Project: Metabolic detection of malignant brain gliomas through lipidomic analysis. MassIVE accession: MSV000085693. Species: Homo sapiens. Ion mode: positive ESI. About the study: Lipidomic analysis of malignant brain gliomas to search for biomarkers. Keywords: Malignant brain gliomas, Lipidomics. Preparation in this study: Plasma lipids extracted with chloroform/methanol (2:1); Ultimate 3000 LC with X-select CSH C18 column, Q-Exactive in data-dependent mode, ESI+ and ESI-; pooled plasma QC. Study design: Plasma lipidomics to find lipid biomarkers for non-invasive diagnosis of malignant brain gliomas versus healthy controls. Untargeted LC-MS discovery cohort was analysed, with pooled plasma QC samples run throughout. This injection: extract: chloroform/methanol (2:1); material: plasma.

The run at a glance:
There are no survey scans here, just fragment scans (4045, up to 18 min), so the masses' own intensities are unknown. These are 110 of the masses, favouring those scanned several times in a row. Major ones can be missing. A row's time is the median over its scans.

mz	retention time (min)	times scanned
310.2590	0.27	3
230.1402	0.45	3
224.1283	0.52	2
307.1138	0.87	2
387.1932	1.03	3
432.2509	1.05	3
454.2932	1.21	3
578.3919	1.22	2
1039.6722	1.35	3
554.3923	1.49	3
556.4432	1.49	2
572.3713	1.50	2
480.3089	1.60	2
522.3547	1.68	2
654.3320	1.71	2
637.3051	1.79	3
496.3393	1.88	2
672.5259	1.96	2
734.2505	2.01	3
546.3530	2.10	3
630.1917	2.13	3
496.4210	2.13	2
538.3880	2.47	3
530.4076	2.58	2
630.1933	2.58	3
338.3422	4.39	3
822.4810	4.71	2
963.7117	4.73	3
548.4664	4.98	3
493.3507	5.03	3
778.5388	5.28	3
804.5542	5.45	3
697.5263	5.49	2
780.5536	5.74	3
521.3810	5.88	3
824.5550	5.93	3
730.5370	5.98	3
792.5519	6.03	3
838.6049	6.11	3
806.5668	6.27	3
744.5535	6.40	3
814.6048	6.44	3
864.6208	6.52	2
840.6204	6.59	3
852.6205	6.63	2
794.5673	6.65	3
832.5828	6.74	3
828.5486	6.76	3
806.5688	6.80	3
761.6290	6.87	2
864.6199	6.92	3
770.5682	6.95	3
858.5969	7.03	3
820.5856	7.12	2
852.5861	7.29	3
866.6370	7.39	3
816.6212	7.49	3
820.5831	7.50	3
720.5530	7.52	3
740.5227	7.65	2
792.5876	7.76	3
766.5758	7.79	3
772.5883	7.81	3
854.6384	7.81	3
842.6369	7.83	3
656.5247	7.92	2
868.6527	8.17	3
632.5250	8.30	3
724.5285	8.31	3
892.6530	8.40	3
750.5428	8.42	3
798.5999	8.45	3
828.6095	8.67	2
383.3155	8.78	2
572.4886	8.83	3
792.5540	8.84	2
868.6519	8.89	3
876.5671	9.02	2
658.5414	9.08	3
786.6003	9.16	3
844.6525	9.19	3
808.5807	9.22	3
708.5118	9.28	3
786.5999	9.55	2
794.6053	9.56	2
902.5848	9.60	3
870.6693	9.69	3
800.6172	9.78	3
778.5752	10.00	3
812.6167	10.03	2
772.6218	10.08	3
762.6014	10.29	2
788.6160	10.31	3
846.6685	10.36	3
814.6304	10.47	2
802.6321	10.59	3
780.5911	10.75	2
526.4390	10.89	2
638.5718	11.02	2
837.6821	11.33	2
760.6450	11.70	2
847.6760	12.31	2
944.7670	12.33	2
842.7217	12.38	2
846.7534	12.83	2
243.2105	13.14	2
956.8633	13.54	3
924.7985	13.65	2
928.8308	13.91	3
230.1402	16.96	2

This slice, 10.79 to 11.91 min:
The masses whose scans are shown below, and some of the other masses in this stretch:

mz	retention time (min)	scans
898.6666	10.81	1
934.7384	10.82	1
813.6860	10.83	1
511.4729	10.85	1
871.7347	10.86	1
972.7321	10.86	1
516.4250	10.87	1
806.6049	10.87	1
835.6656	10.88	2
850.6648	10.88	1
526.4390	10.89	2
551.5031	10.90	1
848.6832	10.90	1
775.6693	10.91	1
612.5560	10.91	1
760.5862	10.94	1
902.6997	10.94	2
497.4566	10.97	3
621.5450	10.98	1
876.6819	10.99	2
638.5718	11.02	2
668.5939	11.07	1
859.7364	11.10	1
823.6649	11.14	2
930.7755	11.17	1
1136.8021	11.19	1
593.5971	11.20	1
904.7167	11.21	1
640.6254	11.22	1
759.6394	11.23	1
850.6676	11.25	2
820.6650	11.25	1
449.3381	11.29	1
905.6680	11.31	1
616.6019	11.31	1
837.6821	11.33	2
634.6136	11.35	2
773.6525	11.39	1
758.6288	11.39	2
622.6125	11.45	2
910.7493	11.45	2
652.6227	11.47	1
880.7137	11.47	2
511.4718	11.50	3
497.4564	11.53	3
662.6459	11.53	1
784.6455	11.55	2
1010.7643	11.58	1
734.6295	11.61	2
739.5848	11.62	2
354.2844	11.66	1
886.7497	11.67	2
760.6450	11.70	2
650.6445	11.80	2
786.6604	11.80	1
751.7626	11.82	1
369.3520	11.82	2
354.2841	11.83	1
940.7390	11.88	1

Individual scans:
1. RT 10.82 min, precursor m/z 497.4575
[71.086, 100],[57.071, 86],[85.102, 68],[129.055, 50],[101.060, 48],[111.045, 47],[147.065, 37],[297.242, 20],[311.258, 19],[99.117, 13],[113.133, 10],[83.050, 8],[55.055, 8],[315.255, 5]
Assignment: Composition C31H61O4+; not identified further. Confidence 0.99. Class: Fatty Acyls.
Peak formulas, by exact mass: 315.255 = C18H35O4+ | 311.258 = C19H35O3+ | 147.065 = C6H11O4+ | 129.055 = C6H9O3+ | 113.133 = C8H17+ | 111.045 = C6H7O2+ | 101.060 = C5H9O2+ | 99.117 = C7H15+ | 85.102 = C6H13+ | 83.050 = C5H7O+ | 71.086 = C5H11+ | 57.071 = C4H9+ | 55.055 = C4H7+

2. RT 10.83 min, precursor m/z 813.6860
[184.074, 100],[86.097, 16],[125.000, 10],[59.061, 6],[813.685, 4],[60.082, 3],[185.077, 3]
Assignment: sphingomyelin; SM 42:2;O2; C47H93N2O6P; [M+H]+.
Peak formulas, by exact mass: 813.685 = C47H94N2O6P+ precursor | 184.074 = C5H15NO4P+ | 125.000 = C2H6O4P+ | 86.097 = C5H12N+ | 59.061 = C2H7N2+

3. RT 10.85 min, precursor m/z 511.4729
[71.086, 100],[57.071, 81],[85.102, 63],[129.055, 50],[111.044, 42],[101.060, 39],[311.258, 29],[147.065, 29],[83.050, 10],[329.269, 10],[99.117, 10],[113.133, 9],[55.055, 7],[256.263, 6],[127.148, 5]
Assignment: Composition C32H63O4+; not identified further. Confidence 0.99. Class: Fatty Acyls.
Peak formulas, by exact mass: 329.269 = C19H37O4+ | 311.258 = C19H35O3+ | 147.065 = C6H11O4+ | 129.055 = C6H9O3+ | 127.148 = C9H19+ | 113.133 = C8H17+ | 111.044 = C6H7O2+ | 101.060 = C5H9O2+ | 99.117 = C7H15+ | 85.102 = C6H13+ | 83.050 = C5H7O+ | 71.086 = C5H11+ | 57.071 = C4H9+ | 55.055 = C4H7+

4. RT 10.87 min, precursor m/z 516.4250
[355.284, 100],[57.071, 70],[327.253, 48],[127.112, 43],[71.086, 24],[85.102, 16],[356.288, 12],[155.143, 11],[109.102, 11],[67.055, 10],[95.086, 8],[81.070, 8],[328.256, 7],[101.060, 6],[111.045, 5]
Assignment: Likely formula C29H54O6 ([M+NH4]+, ion C29H58NO6+). Confidence 0.97. Class: Glycerolipids.
Peak formulas, by exact mass: 355.284 = C21H39O4+ | 327.253 = C19H35O4+ | 155.143 = C10H19O+ | 127.112 = C8H15O+ | 111.045 = C6H7O2+ | 109.102 = C8H13+ | 101.060 = C5H9O2+ | 95.086 = C7H11+ | 85.102 = C6H13+ | 81.070 = C6H9+ | 71.086 = C5H11+ | 67.055 = C5H7+ | 57.071 = C4H9+

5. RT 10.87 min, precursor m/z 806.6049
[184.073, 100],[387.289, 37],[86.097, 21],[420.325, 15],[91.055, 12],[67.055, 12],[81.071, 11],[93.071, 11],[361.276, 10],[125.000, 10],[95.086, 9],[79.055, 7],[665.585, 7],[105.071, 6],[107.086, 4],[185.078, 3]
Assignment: Tentative composition C47H85NO7P+. Confidence 0.86. Class: Glycerophospholipids.
Peak formulas, by exact mass: 387.289 = C25H39O3+ | 361.276 = C23H37O3+ | 184.073 = C5H15NO4P+ | 125.000 = C2H6O4P+ | 105.071 = C8H9+ | 95.086 = C7H11+ | 93.071 = C7H9+ | 91.055 = C7H7+ | 86.097 = C5H12N+ | 81.071 = C6H9+ | 79.055 = C6H7+ | 67.055 = C5H7+

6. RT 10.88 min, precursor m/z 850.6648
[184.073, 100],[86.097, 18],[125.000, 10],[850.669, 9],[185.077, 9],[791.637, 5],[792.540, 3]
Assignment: Level 3: PC O-42:5 | C50H92NO7P | [M+H]+.
Peak formulas, by exact mass: 850.669 = C50H93NO7P+ precursor | 791.637 = C48H88O6P+ (C2H5NO lost) | 184.073 = C5H15NO4P+ | 125.000 = C2H6O4P+ | 86.097 = C5H12N+

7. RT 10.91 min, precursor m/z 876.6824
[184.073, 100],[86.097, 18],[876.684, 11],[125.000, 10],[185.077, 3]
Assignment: ether phosphatidylcholine; PC O-44:6; C52H94NO7P; [M+H]+.
Peak formulas, by exact mass: 876.684 = C52H95NO7P+ precursor | 184.073 = C5H15NO4P+ | 125.000 = C2H6O4P+ | 86.097 = C5H12N+

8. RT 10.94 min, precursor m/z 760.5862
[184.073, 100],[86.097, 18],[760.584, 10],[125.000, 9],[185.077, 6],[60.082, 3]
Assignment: [M+H]+ of PC 34:1, C42H82NO8P (rule-based lipid annotation).
Peak formulas, by exact mass: 760.584 = C42H83NO8P+ precursor | 184.073 = C5H15NO4P+ | 125.000 = C2H6O4P+ | 86.097 = C5H12N+

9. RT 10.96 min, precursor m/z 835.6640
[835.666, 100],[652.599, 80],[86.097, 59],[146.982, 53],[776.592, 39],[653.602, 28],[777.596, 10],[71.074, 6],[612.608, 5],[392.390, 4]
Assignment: Appears at about the same time as scan 2, and the two masses fit one molecule, C47H93N2O6P, as [M+H]+ there and [M+Na]+ here. So this ion is probably C47H93N2NaO6P+.
Peak formulas, by exact mass: 835.666 = C47H93N2NaO6P+ precursor | 776.592 = C44H84NNaO6P+ (C3H9N lost) | 146.982 = C2H5NaO4P+ | 86.097 = C5H12N+

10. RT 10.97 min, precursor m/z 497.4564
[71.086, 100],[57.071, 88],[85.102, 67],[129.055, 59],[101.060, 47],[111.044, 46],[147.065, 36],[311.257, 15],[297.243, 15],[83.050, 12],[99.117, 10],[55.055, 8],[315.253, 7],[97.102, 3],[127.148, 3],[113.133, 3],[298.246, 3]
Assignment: Composition C31H61O4+; not identified further. Confidence 0.99. Class: Fatty Acyls.
Peak formulas, by exact mass: 315.253 = C18H35O4+ | 297.243 = C18H33O3+ | 147.065 = C6H11O4+ | 129.055 = C6H9O3+ | 111.044 = C6H7O2+ | 101.060 = C5H9O2+ | 99.117 = C7H15+ | 85.102 = C6H13+ | 83.050 = C5H7O+ | 71.086 = C5H11+ | 57.071 = C4H9+ | 55.055 = C4H7+

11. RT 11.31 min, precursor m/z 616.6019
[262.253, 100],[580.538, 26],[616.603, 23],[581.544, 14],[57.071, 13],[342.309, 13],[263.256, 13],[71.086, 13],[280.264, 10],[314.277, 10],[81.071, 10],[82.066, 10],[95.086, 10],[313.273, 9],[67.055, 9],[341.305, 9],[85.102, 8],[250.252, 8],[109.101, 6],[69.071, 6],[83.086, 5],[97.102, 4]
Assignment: Probably Cer 41:2;O2, C41H79NO3, as [M+H-H2O]+. Confidence 0.78.
Peak formulas, by exact mass: 616.603 = C41H78NO2+ precursor | 280.264 = C18H34NO+ | 262.253 = C18H32N+ | 109.101 = C8H13+ | 97.102 = C7H13+ | 95.086 = C7H11+ | 85.102 = C6H13+ | 83.086 = C6H11+ | 82.066 = C5H8N+ | 81.071 = C6H9+ | 71.086 = C5H11+ | 69.071 = C5H9+ | 67.055 = C5H7+ | 57.071 = C4H9+

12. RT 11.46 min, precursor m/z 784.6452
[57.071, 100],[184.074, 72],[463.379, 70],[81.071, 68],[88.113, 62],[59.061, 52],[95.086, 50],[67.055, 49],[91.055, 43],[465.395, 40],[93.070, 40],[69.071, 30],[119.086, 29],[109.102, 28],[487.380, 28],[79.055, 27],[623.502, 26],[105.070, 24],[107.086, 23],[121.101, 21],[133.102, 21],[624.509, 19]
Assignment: Formula only (level 4): ion C49H86NO6+; adduct uncertain.
Peak formulas, by exact mass: 487.380 = C31H51O4+ | 465.395 = C29H53O4+ | 463.379 = C29H51O4+ | 133.102 = C10H13+ | 121.101 = C9H13+ | 119.086 = C9H11+ | 109.102 = C8H13+ | 107.086 = C8H11+ | 105.070 = C8H9+ | 95.086 = C7H11+ | 93.070 = C7H9+ | 91.055 = C7H7+ | 88.113 = C5H14N+ | 81.071 = C6H9+ | 79.055 = C6H7+ | 69.071 = C5H9+ | 67.055 = C5H7+ | 57.071 = C4H9+

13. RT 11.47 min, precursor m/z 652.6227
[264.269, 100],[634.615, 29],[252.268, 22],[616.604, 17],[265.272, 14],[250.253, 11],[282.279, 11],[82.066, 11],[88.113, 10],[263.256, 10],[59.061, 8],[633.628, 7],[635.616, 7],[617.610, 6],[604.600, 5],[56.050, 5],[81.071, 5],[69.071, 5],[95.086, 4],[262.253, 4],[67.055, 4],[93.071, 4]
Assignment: Likely formula C41H81NO4 ([M+H]+, ion C41H82NO4+). Confidence 0.91. Class: Sphingolipids.
Peak formulas, by exact mass: 634.615 = C41H80NO3+ (H2O lost) | 616.604 = C41H78NO2+ (2 H2O lost) | 282.279 = C18H36NO+ | 264.269 = C18H34N+ | 262.253 = C18H32N+ | 252.268 = C17H34N+ | 250.253 = C17H32N+ | 95.086 = C7H11+ | 93.071 = C7H9+ | 88.113 = C5H14N+ | 82.066 = C5H8N+ | 81.071 = C6H9+ | 69.071 = C5H9+ | 67.055 = C5H7+ | 56.050 = C3H6N+

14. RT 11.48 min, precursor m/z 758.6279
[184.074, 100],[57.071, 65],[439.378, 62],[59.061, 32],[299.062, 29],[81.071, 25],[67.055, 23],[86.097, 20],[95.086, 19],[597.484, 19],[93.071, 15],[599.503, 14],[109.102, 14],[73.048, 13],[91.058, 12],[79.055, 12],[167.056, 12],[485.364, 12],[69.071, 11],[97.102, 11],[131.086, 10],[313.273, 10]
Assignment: By mass alone: 131.086 C10H11+, 109.102 C8H13+, 97.102 C7H13+, 95.086 C7H11+, 93.071 C7H9+, 86.097 C5H12N+, 81.071 C6H9+, 79.055 C6H7+, 69.071 C5H9+, 67.055 C5H7+, 59.061 C2H7N2+, 57.071 C4H9+. No confident formula. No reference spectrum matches.

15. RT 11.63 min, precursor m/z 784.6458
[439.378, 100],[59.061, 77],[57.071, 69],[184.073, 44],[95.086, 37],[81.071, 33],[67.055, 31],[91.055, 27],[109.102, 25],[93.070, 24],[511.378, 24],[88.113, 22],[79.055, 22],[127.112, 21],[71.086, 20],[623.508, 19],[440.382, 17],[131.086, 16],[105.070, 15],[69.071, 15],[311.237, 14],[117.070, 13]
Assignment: The ion is best explained as C49H86NO6+.
Peak formulas, by exact mass: 623.508 = C41H67O4+ | 511.378 = C33H51O4+ | 439.378 = C27H51O4+ | 311.237 = C22H31O+ | 131.086 = C10H11+ | 127.112 = C8H15O+ | 117.070 = C9H9+ | 109.102 = C8H13+ | 105.070 = C8H9+ | 95.086 = C7H11+ | 93.070 = C7H9+ | 91.055 = C7H7+ | 88.113 = C5H14N+ | 81.071 = C6H9+ | 79.055 = C6H7+ | 71.086 = C5H11+ | 69.071 = C5H9+ | 67.055 = C5H7+ | 57.071 = C4H9+

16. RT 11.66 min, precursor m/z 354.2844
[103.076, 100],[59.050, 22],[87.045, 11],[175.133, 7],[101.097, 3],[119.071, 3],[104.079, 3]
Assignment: Likely formula C17H36O6 ([M+NH4]+, ion C17H40NO6+). Confidence 0.95.
Ranked candidates for C17H36O6 [M+NH4]+: CCCCOCCOCCOCOCCOCCOCCCC 42% | something else 58%
Peak formulas, by exact mass: 175.133 = C9H19O3+ | 103.076 = C5H11O2+ | 87.045 = C4H7O2+ | 59.050 = C3H7O+

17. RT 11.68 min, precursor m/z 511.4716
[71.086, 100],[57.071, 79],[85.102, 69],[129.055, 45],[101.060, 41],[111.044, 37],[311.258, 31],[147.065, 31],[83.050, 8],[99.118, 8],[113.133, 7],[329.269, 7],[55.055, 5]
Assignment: Composition C32H63O4+; not identified further. Confidence 0.98.
Peak formulas, by exact mass: 329.269 = C19H37O4+ | 311.258 = C19H35O3+ | 147.065 = C6H11O4+ | 129.055 = C6H9O3+ | 113.133 = C8H17+ | 111.044 = C6H7O2+ | 101.060 = C5H9O2+ | 99.118 = C7H15+ | 85.102 = C6H13+ | 83.050 = C5H7O+ | 71.086 = C5H11+ | 57.071 = C4H9+ | 55.055 = C4H7+

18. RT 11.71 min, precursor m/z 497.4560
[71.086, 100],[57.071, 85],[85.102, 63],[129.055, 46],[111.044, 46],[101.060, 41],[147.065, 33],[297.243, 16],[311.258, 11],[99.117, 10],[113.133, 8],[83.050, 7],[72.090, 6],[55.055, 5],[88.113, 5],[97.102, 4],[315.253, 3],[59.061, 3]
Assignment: Composition C31H61O4+; not identified further. Confidence 0.98.
Peak formulas, by exact mass: 311.258 = C19H35O3+ | 297.243 = C18H33O3+ | 147.065 = C6H11O4+ | 129.055 = C6H9O3+ | 113.133 = C8H17+ | 111.044 = C6H7O2+ | 101.060 = C5H9O2+ | 99.117 = C7H15+ | 97.102 = C7H13+ | 85.102 = C6H13+ | 83.050 = C5H7O+ | 71.086 = C5H11+ | 57.071 = C4H9+ | 55.055 = C4H7+

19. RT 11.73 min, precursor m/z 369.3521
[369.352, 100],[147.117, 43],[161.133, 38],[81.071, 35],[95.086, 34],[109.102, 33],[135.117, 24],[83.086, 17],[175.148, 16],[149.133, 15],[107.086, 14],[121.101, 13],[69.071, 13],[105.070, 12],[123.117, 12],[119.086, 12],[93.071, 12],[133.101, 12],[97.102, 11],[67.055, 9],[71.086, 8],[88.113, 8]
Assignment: Composition C27H45+; not identified further. Confidence 1.00. Class: Steroids and steroid derivatives.
Peak formulas, by exact mass: 369.352 = C27H45+ precursor | 175.148 = C13H19+ | 161.133 = C12H17+ | 149.133 = C11H17+ | 147.117 = C11H15+ | 135.117 = C10H15+ | 133.101 = C10H13+ | 123.117 = C9H15+ | 121.101 = C9H13+ | 119.086 = C9H11+ | 109.102 = C8H13+ | 107.086 = C8H11+ | 105.070 = C8H9+ | 97.102 = C7H13+ | 95.086 = C7H11+ | 93.071 = C7H9+ | 83.086 = C6H11+ | 81.071 = C6H9+ | 71.086 = C5H11+ | 69.071 = C5H9+ | 67.055 = C5H7+

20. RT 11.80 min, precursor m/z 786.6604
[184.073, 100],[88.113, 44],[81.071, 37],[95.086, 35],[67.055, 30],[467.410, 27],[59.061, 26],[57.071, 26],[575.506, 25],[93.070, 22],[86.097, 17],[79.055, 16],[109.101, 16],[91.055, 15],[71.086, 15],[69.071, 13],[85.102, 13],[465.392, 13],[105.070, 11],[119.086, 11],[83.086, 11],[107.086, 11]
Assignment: Precursor ion composition C49H88NO6+; no structure assigned.
Peak formulas, by exact mass: 575.506 = C37H67O4+ | 467.410 = C29H55O4+ | 119.086 = C9H11+ | 109.101 = C8H13+ | 107.086 = C8H11+ | 105.070 = C8H9+ | 95.086 = C7H11+ | 93.070 = C7H9+ | 91.055 = C7H7+ | 88.113 = C5H14N+ | 86.097 = C5H12N+ | 85.102 = C6H13+ | 83.086 = C6H11+ | 81.071 = C6H9+ | 79.055 = C6H7+ | 71.086 = C5H11+ | 69.071 = C5H9+ | 67.055 = C5H7+ | 57.071 = C4H9+

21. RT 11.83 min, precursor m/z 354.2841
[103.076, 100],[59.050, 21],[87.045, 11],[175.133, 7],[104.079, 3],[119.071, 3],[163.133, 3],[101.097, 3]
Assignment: Likely formula C17H36O6 ([M+NH4]+, ion C17H40NO6+). Confidence 0.95.
Ranked candidates for C17H36O6 [M+NH4]+: CCCCOCCOCCOCOCCOCCOCCCC 42% | something else 58%
Peak formulas, by exact mass: 175.133 = C9H19O3+ | 103.076 = C5H11O2+ | 87.045 = C4H7O2+ | 59.050 = C3H7O+

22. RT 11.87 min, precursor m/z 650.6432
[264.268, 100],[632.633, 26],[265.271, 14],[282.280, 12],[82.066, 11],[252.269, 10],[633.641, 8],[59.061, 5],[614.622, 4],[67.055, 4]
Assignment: Cer 18:1;O2/24:0, C42H83NO3, [M+H]+; ceramide by its class-specific fragments.
Peak formulas, by exact mass: 632.633 = C42H82NO2+ (H2O lost) | 282.280 = C18H36NO+ | 264.268 = C18H34N+ | 252.269 = C17H34N+ | 82.066 = C5H8N+

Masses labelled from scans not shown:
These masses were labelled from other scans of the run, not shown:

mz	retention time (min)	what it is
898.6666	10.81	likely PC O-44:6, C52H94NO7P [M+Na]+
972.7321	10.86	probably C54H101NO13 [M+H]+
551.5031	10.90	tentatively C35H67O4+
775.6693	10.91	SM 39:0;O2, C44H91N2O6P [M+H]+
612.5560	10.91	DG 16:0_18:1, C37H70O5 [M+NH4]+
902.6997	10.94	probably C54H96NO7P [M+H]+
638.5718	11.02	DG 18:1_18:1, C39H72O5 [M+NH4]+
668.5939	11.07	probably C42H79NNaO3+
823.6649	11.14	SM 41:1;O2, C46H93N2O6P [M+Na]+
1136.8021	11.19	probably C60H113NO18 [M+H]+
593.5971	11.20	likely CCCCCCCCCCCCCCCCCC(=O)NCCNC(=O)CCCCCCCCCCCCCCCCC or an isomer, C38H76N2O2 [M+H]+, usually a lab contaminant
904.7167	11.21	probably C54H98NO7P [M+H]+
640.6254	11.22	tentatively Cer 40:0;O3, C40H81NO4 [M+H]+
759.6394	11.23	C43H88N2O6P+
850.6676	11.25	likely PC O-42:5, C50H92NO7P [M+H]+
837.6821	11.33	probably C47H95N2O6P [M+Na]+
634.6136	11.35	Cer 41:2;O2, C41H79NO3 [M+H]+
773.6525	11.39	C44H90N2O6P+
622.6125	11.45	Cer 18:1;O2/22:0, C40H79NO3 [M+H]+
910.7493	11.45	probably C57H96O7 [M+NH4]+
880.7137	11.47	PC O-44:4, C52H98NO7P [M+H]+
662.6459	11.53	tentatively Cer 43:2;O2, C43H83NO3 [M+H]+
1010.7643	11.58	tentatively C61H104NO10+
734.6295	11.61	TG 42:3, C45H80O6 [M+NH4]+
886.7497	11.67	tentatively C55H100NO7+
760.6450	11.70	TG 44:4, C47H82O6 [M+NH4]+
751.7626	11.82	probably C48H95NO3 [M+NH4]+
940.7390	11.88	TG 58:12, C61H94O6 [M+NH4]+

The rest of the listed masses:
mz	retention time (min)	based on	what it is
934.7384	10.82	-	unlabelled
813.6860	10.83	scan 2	SM 42:2;O2, C47H93N2O6P [M+H]+
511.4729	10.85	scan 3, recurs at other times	C32H63O4+ (perhaps background, or a peak's tail)
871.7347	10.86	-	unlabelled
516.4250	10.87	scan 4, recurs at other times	probably C29H54O6 [M+NH4]+ (perhaps background, or a peak's tail)
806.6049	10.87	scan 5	tentatively C47H85NO7P+
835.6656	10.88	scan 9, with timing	probably [M+Na]+ of the molecule that gives 813.6860 (SM 42:2;O2)
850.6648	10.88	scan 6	PC O-42:5, C50H92NO7P [M+H]+
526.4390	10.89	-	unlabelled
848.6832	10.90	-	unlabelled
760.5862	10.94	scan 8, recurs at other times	PC 34:1, C42H82NO8P [M+H]+ (perhaps background, or a peak's tail)
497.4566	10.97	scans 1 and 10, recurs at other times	C31H61O4+ (perhaps background, or a peak's tail)
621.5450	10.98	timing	probably [M+H]+ of the molecule that gives 638.5718 (DG 18:1_18:1)
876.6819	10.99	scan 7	PC O-44:6, C52H94NO7P [M+H]+
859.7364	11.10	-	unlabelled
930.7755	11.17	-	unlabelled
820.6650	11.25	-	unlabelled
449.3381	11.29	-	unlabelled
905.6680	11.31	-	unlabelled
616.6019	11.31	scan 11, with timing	probably [M+H-H2O]+ of the molecule that gives 634.6136 (Cer 41:2;O2)
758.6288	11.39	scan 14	unlabelled
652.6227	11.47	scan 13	probably C41H81NO4 [M+H]+
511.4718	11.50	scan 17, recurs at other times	C32H63O4+ (perhaps background, or a peak's tail)
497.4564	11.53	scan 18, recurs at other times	C31H61O4+ (perhaps background, or a peak's tail)
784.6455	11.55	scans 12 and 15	C49H86NO6+
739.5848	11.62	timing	probably [M+Na]+ of the molecule that gives 734.6295 (TG 42:3)
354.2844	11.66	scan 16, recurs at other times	probably C17H36O6 [M+NH4]+ (perhaps background, or a peak's tail)
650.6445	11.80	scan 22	Cer 18:1;O2/24:0, C42H83NO3 [M+H]+
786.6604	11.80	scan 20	C49H88NO6+
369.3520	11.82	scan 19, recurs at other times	C27H45+ (perhaps background, or a peak's tail)
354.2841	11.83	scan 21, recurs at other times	probably C17H36O6 [M+NH4]+ (perhaps background, or a peak's tail)

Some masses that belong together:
- At 10.83 min, 2 masses probably come from one molecule, SM 42:2;O2 (C47H93N2O6P): 813.6860 [M+H]+ and 835.6656 [M+Na]+.
- At 11.02 min, 2 masses probably come from one molecule, DG 18:1_18:1 (C39H72O5): 638.5718 [M+NH4]+ and 621.5450 [M+H]+.
- At 11.35 min, 2 masses probably come from one molecule, Cer 41:2;O2 (C41H79NO3): 634.6136 [M+H]+ and 616.6019 [M+H-H2O]+.
- At 11.61 min, 2 masses probably come from one molecule, TG 42:3 (C45H80O6): 734.6295 [M+NH4]+ and 739.5848 [M+Na]+.